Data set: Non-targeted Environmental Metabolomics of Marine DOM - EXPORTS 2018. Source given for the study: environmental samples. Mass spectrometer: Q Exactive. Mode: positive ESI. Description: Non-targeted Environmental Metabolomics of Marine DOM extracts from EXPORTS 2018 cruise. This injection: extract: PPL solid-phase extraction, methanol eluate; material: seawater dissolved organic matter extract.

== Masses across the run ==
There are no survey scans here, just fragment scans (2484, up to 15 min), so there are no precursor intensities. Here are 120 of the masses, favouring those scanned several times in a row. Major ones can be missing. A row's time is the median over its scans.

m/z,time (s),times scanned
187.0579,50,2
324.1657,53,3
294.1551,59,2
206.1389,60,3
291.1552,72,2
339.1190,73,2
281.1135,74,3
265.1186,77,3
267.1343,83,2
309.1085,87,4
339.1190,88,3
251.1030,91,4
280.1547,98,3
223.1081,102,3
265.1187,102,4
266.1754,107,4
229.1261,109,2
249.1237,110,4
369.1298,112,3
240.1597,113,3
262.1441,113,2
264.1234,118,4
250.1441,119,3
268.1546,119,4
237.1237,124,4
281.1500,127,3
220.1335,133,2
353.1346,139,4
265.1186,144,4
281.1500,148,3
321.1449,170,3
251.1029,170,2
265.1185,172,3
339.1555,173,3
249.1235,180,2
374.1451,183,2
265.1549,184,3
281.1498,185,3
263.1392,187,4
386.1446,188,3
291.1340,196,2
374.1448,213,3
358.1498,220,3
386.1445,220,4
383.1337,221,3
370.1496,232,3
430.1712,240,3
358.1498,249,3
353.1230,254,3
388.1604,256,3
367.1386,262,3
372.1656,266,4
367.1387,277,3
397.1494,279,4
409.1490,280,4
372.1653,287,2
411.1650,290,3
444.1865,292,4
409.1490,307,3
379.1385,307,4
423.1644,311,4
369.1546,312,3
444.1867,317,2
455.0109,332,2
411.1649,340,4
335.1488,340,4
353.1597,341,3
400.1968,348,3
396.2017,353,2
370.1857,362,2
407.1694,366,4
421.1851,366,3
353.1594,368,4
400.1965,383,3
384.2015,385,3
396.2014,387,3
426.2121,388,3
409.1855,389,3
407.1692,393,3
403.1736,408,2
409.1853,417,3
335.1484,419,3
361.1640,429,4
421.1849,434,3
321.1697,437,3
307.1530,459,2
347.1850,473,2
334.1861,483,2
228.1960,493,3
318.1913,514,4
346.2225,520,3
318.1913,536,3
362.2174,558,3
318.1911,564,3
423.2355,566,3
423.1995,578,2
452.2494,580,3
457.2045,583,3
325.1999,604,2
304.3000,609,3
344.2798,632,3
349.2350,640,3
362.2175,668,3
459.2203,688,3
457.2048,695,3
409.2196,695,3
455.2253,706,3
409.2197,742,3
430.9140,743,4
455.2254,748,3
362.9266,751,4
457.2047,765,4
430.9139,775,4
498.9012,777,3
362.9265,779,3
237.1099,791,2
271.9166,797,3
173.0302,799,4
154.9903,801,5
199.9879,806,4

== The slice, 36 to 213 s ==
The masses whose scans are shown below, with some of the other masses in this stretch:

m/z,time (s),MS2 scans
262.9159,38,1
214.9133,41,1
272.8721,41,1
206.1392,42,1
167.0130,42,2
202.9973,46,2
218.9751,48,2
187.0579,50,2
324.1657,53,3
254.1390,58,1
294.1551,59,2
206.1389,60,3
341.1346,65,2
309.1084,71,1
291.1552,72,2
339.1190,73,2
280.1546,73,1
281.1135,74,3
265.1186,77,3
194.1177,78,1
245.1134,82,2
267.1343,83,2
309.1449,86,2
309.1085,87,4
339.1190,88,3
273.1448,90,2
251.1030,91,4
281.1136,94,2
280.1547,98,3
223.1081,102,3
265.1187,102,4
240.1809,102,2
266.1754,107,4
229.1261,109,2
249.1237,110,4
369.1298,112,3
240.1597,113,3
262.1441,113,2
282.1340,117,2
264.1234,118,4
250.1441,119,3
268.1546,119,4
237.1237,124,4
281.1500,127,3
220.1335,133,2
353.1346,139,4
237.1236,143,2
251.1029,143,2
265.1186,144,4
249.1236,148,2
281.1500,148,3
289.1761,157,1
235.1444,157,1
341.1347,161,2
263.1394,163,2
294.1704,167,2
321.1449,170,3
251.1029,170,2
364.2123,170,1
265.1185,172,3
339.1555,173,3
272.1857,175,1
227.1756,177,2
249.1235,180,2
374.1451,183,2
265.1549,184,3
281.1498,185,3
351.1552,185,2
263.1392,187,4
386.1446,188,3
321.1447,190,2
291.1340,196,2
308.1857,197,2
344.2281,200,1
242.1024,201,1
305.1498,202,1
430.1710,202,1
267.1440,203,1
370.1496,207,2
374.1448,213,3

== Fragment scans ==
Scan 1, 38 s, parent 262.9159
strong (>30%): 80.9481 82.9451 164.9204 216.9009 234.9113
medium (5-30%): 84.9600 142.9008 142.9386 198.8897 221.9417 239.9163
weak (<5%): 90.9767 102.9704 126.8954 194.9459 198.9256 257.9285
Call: Reads as inorganic or metal-containing ion. Confidence 0.80.

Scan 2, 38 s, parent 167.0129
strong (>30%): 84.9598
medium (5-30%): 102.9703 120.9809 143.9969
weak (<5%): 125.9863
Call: Reads as inorganic or metal-containing ion. Confidence 0.80.

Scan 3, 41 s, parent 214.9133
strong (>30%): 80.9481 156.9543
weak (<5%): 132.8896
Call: Reads as inorganic or metal-containing ion. Confidence 0.80.

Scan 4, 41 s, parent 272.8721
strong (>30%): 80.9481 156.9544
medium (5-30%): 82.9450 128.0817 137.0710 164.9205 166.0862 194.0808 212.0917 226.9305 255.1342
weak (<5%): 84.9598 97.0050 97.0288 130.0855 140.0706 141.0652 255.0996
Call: Reads as inorganic or metal-containing ion. Confidence 0.80.

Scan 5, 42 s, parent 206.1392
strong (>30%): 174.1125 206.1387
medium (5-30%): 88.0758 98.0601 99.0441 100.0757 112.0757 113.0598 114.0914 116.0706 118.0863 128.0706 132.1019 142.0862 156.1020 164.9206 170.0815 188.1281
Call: Tentatively 4-(dimethylamino)-2-methoxy-6-methyloxane-3,5-diol, COC1OC(C)C(O)C(N(C)C)C1O or a related isomer (C9H19NO4, [M+H]+). Confidence 0.51.
Structure candidates for C9H19NO4 [M+H]+, most likely first:
- 4-(dimethylamino)-2-methoxy-6-methyloxane-3,5-diol, COC1OC(C)C(O)C(N(C)C)C1O: 14%
- not listed: 86%
Annotated peaks:
- 88.0758 C4H10NO+ (C5H10O3 lost)
- 98.0601 C5H8NO+
- 99.0441 C5H7O2+
- 100.0757 C5H10NO+ (C4H10O3 lost)
- 112.0757 C6H10NO+
- 113.0598 C6H9O2+
- 114.0914 C6H12NO+ (C3H8O3 lost)
- 116.0706 C5H10NO2+ (C4H10O2 lost)
- 118.0863 C5H12NO2+ (C4H8O2 lost)
- 128.0706 C6H10NO2+
- 132.1019 C6H14NO2+ (C3H6O2 lost)
- 142.0862 C7H12NO2+
- 156.1020 C8H14NO2+
- 174.1125 C8H16NO3+ (CH4O lost)
- 188.1281 C9H18NO3+ (H2O lost)
- 206.1387 precursor

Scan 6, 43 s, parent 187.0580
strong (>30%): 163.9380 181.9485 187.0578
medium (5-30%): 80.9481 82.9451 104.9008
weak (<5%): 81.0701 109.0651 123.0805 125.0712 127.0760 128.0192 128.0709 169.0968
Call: Ion formula probably C6H12NaO5+. Much of the strong signal is not assigned to this ion.

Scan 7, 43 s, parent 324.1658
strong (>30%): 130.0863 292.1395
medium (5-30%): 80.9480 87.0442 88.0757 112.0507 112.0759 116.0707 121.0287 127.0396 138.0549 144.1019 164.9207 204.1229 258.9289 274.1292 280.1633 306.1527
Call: Ion C13H26NO8+, likely [M+H]+ of C13H25NO8; structure open. A better scan would help confirm this. Confidence 0.84.
Annotated peaks:
- 87.0442 C4H7O2+
- 88.0757 C4H10NO+
- 112.0759 C6H10NO+
- 116.0707 C5H10NO2+
- 121.0287 C7H5O2+
- 127.0396 C6H7O3+
- 130.0863 C6H12NO2+ (C7H14O6 lost)
- 138.0549 C7H8NO2+
- 144.1019 C7H14NO2+ (C6H12O6 lost)
- 204.1229 C9H18NO4+ (C4H8O4 lost)
- 274.1292 C12H20NO6+
- 292.1395 C12H22NO7+ (CH4O lost)

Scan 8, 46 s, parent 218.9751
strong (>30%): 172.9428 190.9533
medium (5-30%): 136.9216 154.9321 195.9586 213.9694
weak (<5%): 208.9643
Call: Reads as inorganic or metal-containing ion. Confidence 0.80.

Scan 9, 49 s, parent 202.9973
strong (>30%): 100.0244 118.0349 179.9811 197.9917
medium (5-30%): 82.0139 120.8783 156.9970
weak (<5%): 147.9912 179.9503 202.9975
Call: Reads as magnesium adduct ion (MgC4H7N2O4S+). Confidence 0.50.

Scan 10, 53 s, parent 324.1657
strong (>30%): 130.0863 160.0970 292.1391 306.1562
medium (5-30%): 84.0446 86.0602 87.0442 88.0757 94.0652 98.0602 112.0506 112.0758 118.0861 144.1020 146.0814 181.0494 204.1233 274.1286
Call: Ion C13H26NO8+, likely [M+H]+ of C13H25NO8; structure open. A better scan would help confirm this. Confidence 0.89.
Annotated peaks:
- 84.0446 C4H6NO+
- 86.0602 C4H8NO+
- 87.0442 C4H7O2+
- 88.0757 C4H10NO+
- 94.0652 C6H8N+
- 98.0602 C5H8NO+
- 112.0758 C6H10NO+
- 118.0861 C5H12NO2+
- 130.0863 C6H12NO2+ (C7H14O6 lost)
- 144.1020 C7H14NO2+ (C6H12O6 lost)
- 146.0814 C6H12NO3+ (C7H14O5 lost)
- 160.0970 C7H14NO3+ (C6H12O5 lost)
- 204.1233 C9H18NO4+ (C4H8O4 lost)
- 274.1286 C12H20NO6+
- 292.1391 C12H22NO7+ (CH4O lost)

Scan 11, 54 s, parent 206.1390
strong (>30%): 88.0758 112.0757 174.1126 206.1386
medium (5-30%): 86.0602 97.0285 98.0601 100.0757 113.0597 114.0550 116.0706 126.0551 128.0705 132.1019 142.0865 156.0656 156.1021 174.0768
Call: Tentatively 4-(dimethylamino)-2-methoxy-6-methyloxane-3,5-diol, COC1OC(C)C(O)C(N(C)C)C1O or a related isomer (C9H19NO4, [M+H]+). Confidence 0.51.
Structure candidates for C9H19NO4 [M+H]+, most likely first:
- 4-(dimethylamino)-2-methoxy-6-methyloxane-3,5-diol, COC1OC(C)C(O)C(N(C)C)C1O: 18%
- not listed: 82%
Annotated peaks:
- 86.0602 C4H8NO+ (C5H12O3 lost)
- 88.0758 C4H10NO+ (C5H10O3 lost)
- 97.0285 C5H5O2+
- 98.0601 C5H8NO+
- 100.0757 C5H10NO+ (C4H10O3 lost)
- 112.0757 C6H10NO+
- 113.0597 C6H9O2+
- 116.0706 C5H10NO2+ (C4H10O2 lost)
- 126.0551 C6H8NO2+
- 128.0705 C6H10NO2+
- 132.1019 C6H14NO2+ (C3H6O2 lost)
- 142.0865 C7H12NO2+
- 156.1021 C8H14NO2+
- 174.1126 C8H16NO3+ (CH4O lost)
- 206.1386 precursor

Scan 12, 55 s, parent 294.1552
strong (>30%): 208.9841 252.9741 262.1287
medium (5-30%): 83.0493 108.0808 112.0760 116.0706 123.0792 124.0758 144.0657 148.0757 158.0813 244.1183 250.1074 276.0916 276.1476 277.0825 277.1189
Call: Ion formula probably C12H24NO7+.

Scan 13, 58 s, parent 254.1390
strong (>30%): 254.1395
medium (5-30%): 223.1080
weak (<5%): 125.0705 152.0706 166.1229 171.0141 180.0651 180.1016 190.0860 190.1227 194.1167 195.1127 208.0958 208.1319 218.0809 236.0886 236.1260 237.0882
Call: The ion is C13H20NO4+. Another ion of the same compound would help confirm this.

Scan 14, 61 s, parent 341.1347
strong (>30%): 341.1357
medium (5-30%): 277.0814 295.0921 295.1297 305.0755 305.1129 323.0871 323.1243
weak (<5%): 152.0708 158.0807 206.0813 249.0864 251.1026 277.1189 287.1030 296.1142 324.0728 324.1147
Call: Ion C15H21N2O7+, likely [M+H]+ of C15H20N2O7; structure open. Confidence 0.84.
Annotated peaks:
- 152.0708 C8H10NO2+ (C7H11NO5 lost)
- 158.0807 C7H12NO3+ (C8H9NO4 lost)
- 206.0813 C11H12NO3+ (C4H9NO4 lost)
- 249.0864 C12H13N2O4+ (C3H8O3 lost)
- 251.1026 C12H15N2O4+ (C3H6O3 lost)
- 277.0814 C13H13N2O5+
- 277.1189 C14H17N2O4+ (CH2O2 + H2O lost)
- 287.1030 C15H15N2O4+ (3 H2O lost)
- 295.0921 C13H15N2O6+ (C2H6O lost)
- 295.1297 C14H19N2O5+ (CH2O2 lost)
- 305.1129 C15H17N2O5+ (2 H2O lost)
- 323.1243 C15H19N2O6+ (H2O lost)
- 341.1357 precursor

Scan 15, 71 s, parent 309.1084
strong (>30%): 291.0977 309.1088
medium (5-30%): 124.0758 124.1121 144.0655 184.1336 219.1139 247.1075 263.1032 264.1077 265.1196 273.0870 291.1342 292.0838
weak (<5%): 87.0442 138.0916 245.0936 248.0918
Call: Ion C14H17N2O6+, likely [M+H]+ of C14H16N2O6; structure open. Confidence 0.85.
Annotated peaks:
- 87.0442 C4H7O2+
- 124.0758 C7H10NO+ (C7H7NO5 lost)
- 124.1121 C8H14N+ (C6H3NO6 lost)
- 138.0916 C8H12NO+ (C6H5NO5 lost)
- 144.0655 C6H10NO3+ (C8H7NO3 lost)
- 219.1139 C12H15N2O2+ (C2H2O4 lost)
- 247.1075 C13H15N2O3+ (CH2O3 lost)
- 248.0918 C13H14NO4+ (CH3NO2 lost)
- 263.1032 C13H15N2O4+ (CH2O2 lost)
- 273.0870 C14H13N2O4+ (2 H2O lost)
- 291.0977 C14H15N2O5+ (H2O lost)
- 309.1088 precursor

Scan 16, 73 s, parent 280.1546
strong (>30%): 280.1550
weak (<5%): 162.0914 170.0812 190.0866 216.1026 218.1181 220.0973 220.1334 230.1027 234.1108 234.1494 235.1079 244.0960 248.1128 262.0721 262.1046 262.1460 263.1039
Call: Ion formula probably C15H22NO4+.

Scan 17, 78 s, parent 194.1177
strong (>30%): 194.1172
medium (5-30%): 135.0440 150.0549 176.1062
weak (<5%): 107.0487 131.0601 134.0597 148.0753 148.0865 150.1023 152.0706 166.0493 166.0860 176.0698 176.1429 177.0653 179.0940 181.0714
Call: Ion C11H16NO2+, likely [M+H]+ of C11H15NO2; structure open. Confidence 0.82.
Annotated peaks:
- 107.0487 C7H7O+ (C4H9NO lost)
- 134.0597 C8H8NO+ (C3H8O lost)
- 135.0440 C8H7O2+ (C3H9N lost)
- 148.0753 C9H10NO+ (C2H6O lost)
- 150.0549 C8H8NO2+ (C3H8 lost)
- 152.0706 C8H10NO2+ (C3H6 lost)
- 166.0860 C9H12NO2+ (C2H4 lost)
- 176.1062 C11H14NO+ (H2O lost)
- 194.1172 precursor

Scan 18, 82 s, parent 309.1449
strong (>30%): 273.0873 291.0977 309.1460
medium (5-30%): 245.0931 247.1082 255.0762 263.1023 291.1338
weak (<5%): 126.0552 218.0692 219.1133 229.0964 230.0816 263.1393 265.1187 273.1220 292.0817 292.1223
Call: The ion is C15H21N2O5+. A better scan would help confirm this.

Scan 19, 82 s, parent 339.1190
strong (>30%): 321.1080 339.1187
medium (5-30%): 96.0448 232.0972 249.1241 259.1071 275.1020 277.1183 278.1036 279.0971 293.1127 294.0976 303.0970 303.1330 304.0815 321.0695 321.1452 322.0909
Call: Ion C15H19N2O7+, likely [M+H]+ of C15H18N2O7; structure open. Confidence 0.86.
Annotated peaks:
- 96.0448 C5H6NO+
- 232.0972 C13H14NO3+ (C2H5NO4 lost)
- 249.1241 C13H17N2O3+ (C2H2O4 lost)
- 259.1071 C14H15N2O3+ (CH4O4 lost)
- 275.1020 C14H15N2O4+ (CH2O2 + H2O lost)
- 277.1183 C14H17N2O4+ (CH2O3 lost)
- 279.0971 C13H15N2O5+ (C2H4O2 lost)
- 293.1127 C14H17N2O5+ (CH2O2 lost)
- 294.0976 C14H16NO6+ (CH3NO lost)
- 303.0970 C15H15N2O5+ (2 H2O lost)
- 304.0815 C15H14NO6+ (H2O + NH3 lost)
- 321.1080 C15H17N2O6+ (H2O lost)
- 339.1187 precursor

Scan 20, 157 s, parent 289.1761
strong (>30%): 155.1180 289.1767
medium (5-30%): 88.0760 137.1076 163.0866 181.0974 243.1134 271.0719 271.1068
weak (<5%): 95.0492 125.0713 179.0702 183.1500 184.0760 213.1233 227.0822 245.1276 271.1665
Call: Fragments with one fitting formula: 155.1180 C8H15N2O+, 137.1076 C8H13N2+, 125.0713 C6H9N2O+, 95.0492 C6H7O+, 88.0760 C4H10NO+.

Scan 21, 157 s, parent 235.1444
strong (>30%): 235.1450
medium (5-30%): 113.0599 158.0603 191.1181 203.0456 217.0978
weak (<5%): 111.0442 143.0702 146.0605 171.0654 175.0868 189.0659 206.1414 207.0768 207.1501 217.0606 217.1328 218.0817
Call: The ion is C13H19N2O2+. Confidence 0.96.
Annotated peaks:
- 111.0442 C6H7O2+ (C7H12N2 lost)
- 113.0599 C6H9O2+ (C7H10N2 lost)
- 146.0605 C9H8NO+ (C4H11NO lost)
- 158.0603 C10H8NO+
- 175.0868 C10H11N2O+ (C3H8O lost)
- 191.1181 C11H15N2O+ (C2H4O lost)
- 206.1414 C12H18N2O+•
- 207.1501 C12H19N2O+ (CO lost)
- 217.1328 C13H17N2O+ (H2O lost)
- 235.1450 precursor

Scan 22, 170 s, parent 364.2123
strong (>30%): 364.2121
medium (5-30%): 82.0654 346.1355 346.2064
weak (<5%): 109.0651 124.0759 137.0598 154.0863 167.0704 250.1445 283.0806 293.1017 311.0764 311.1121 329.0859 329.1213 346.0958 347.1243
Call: Fragments with one fitting formula: 167.0704 C9H11O3+, 154.0863 C8H12NO2+, 137.0598 C8H9O2+, 124.0759 C7H10NO+, 109.0651 C7H9O+, 82.0654 C5H8N+.

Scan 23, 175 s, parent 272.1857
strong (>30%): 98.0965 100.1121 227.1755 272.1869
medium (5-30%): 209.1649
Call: Fragments with one fitting formula: 100.1121 C6H14N+, 98.0965 C6H12N+.

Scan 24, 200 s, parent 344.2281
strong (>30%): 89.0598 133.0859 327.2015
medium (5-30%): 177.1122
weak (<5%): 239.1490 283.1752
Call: C14H30O8, seen as [M+NH4]+; assigned to heptaethylene glycol, OCCOCCOCCOCCOCCOCCOCCO. Confidence 0.96.
Structure candidates for C14H30O8 [M+NH4]+, most likely first:
- heptaethylene glycol, OCCOCCOCCOCCOCCOCCOCCO: 96%
- not listed: 4%
Annotated peaks:
- 89.0598 C4H9O2+ from *CCOCCO
- 133.0859 C6H13O3+ from *CCOCCOCCO
- 177.1122 C8H17O4+ from *CCOCCOCCOCCO
- 283.1752 C12H27O7+ from *OCCOCCOCCOCCOCCOCCO
- 327.2015 C14H31O8+ (NH3 lost)

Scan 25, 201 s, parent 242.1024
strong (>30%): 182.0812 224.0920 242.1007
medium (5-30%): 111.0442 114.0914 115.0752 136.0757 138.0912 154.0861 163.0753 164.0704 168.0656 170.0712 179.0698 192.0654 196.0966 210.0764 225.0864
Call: Ion C11H16NO5+, likely [M+H]+ of C11H15NO5; structure open. Confidence 0.90.
Annotated peaks:
- 111.0442 C6H7O2+ (C5H9NO3 lost)
- 114.0914 C6H12NO+ (C5H4O4 lost)
- 115.0752 C6H11O2+ (C5H5NO3 lost)
- 136.0757 C8H10NO+ (C3H6O4 lost)
- 138.0912 C8H12NO+ (C3H4O4 lost)
- 154.0861 C8H12NO2+ (C3H4O3 lost)
- 163.0753 C10H11O2+ (CH5NO3 lost)
- 164.0704 C9H10NO2+ (C2H6O3 lost)
- 168.0656 C8H10NO3+ (C3H6O2 lost)
- 179.0698 C10H11O3+ (CH5NO2 lost)
- 182.0812 C9H12NO3+ (C2H4O2 lost)
- 192.0654 C10H10NO3+
- 196.0966 C10H14NO3+ (CH2O2 lost)
- 210.0764 C10H12NO4+ (CH4O lost)
- 224.0920 C11H14NO4+ (H2O lost)
- 242.1007 precursor

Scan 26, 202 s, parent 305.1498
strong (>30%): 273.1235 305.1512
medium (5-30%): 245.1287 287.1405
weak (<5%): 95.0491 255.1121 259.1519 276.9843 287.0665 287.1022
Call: Ion C16H21N2O4+, likely [M+H]+ of C16H20N2O4; structure open. Confidence 0.91.
Structure candidates for C16H20N2O4 [M+H]+, most likely first:
- Tomaymycin, CC=C1CC2C(OC)Nc3cc(O)c(OC)cc3C(=O)N2C1: 21%
- not listed: 79%
Annotated peaks:
- 245.1287 C14H17N2O2+ (C2H4O2 lost)
- 255.1121 C15H15N2O2+
- 273.1235 C15H17N2O3+ (CH4O lost)
- 305.1512 precursor

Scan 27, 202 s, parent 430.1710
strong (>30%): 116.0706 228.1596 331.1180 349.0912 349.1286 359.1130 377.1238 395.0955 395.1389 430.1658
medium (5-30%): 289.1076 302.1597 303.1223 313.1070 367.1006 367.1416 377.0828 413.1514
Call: The ion is C19H28NO10+. Confidence 0.97.
Annotated peaks:
- 228.1596 C12H22NO3+
- 289.1076 C16H17O5+
- 302.1597 C14H24NO6+ (C5H4O4 lost)
- 303.1223 C17H19O5+
- 313.1070 C18H17O5+
- 331.1180 C18H19O6+
- 349.0912 C17H17O8+
- 349.1286 C18H21O7+
- 359.1130 C19H19O7+
- 377.1238 C19H21O8+ (2 H2O + NH3 lost)

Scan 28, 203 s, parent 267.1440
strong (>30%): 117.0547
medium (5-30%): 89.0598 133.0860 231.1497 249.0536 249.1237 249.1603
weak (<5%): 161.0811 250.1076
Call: Ion C11H23O7+, likely [M+H]+ of C11H22O7; structure open. Confidence 0.98.
Annotated peaks:
- 89.0598 C4H9O2+ (C7H14O5 lost)
- 117.0547 C5H9O3+ (C6H14O4 lost)
- 133.0860 C6H13O3+ (C5H10O4 lost)

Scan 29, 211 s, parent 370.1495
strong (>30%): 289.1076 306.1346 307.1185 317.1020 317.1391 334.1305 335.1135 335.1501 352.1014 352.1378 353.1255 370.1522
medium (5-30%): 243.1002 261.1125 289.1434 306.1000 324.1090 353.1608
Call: The ion is C17H24NO8+. Confidence 1.00.
Annotated peaks:
- 261.1125 C15H17O4+ (C2H7NO4 lost)
- 289.1076 C16H17O5+
- 306.1346 C16H20NO5+ (CH2O2 + H2O lost)
- 307.1185 C16H19O6+ (CH5NO2 lost)
- 317.1020 C17H17O6+ (2 H2O + NH3 lost)
- 335.1135 C17H19O7+ (H2O + NH3 lost)
- 370.1522 precursor

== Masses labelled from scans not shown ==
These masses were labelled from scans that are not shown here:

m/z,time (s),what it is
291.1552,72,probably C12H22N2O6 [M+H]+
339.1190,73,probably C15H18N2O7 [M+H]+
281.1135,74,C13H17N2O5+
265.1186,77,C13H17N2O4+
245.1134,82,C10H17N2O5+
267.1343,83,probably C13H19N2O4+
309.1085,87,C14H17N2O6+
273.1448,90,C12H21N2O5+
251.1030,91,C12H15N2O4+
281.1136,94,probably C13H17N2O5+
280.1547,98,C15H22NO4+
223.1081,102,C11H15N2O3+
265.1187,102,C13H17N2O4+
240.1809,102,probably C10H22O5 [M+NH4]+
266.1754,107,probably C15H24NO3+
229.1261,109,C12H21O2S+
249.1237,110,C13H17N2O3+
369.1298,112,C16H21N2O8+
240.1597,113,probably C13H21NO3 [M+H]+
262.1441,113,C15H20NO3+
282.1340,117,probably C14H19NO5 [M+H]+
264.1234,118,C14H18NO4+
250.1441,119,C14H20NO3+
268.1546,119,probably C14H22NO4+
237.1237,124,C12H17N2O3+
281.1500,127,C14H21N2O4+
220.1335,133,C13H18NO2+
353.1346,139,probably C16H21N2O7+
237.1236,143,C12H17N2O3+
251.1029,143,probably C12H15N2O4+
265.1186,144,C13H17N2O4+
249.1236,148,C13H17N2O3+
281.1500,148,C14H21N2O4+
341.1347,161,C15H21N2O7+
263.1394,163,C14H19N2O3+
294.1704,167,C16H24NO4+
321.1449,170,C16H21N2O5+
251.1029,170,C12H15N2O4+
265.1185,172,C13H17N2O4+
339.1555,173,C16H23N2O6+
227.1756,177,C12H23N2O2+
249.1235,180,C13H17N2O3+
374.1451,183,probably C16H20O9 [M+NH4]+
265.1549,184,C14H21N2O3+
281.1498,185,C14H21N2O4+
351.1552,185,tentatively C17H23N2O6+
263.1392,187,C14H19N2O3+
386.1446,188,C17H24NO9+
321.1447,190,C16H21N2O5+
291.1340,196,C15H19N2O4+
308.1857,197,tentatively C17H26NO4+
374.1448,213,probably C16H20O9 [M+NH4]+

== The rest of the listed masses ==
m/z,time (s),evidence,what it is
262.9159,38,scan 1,probably an inorganic or metal-containing ion
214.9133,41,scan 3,probably an inorganic or metal-containing ion
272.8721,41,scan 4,probably an inorganic or metal-containing ion
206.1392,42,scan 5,"tentatively 4-(dimethylamino)-2-methoxy-6-methyloxane-3,5-diol or an isomer, C9H19NO4 [M+H]+"
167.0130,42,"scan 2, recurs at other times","probably an inorganic or metal-containing ion (perhaps background, or a peak's tail)"
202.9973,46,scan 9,probably a magnesium adduct ion
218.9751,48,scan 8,probably an inorganic or metal-containing ion
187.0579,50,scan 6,tentatively C6H12NaO5+ (the spectrum may be mixed)
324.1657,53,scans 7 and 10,probably C13H25NO8 [M+H]+
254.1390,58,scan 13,probably C13H20NO4+
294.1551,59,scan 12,tentatively C12H24NO7+
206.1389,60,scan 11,"tentatively 4-(dimethylamino)-2-methoxy-6-methyloxane-3,5-diol or an isomer, C9H19NO4 [M+H]+"
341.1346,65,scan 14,probably C15H20N2O7 [M+H]+
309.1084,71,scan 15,probably C14H16N2O6 [M+H]+
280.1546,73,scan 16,tentatively C15H22NO4+
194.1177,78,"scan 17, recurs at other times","probably C11H15NO2 [M+H]+ (perhaps background, or a peak's tail)"
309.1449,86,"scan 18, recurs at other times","probably C15H21N2O5+ (perhaps background, or a peak's tail)"
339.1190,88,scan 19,probably C15H18N2O7 [M+H]+
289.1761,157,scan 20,not assigned
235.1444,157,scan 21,C13H19N2O2+
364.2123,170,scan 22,not assigned
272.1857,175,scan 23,not assigned
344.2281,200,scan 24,"heptaethylene glycol, C14H30O8 [M+NH4]+, usually a lab contaminant"
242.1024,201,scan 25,probably C11H15NO5 [M+H]+
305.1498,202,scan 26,probably C16H20N2O4 [M+H]+
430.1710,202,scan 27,C19H28NO10+
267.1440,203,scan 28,probably C11H22O7 [M+H]+
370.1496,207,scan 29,C17H24NO8+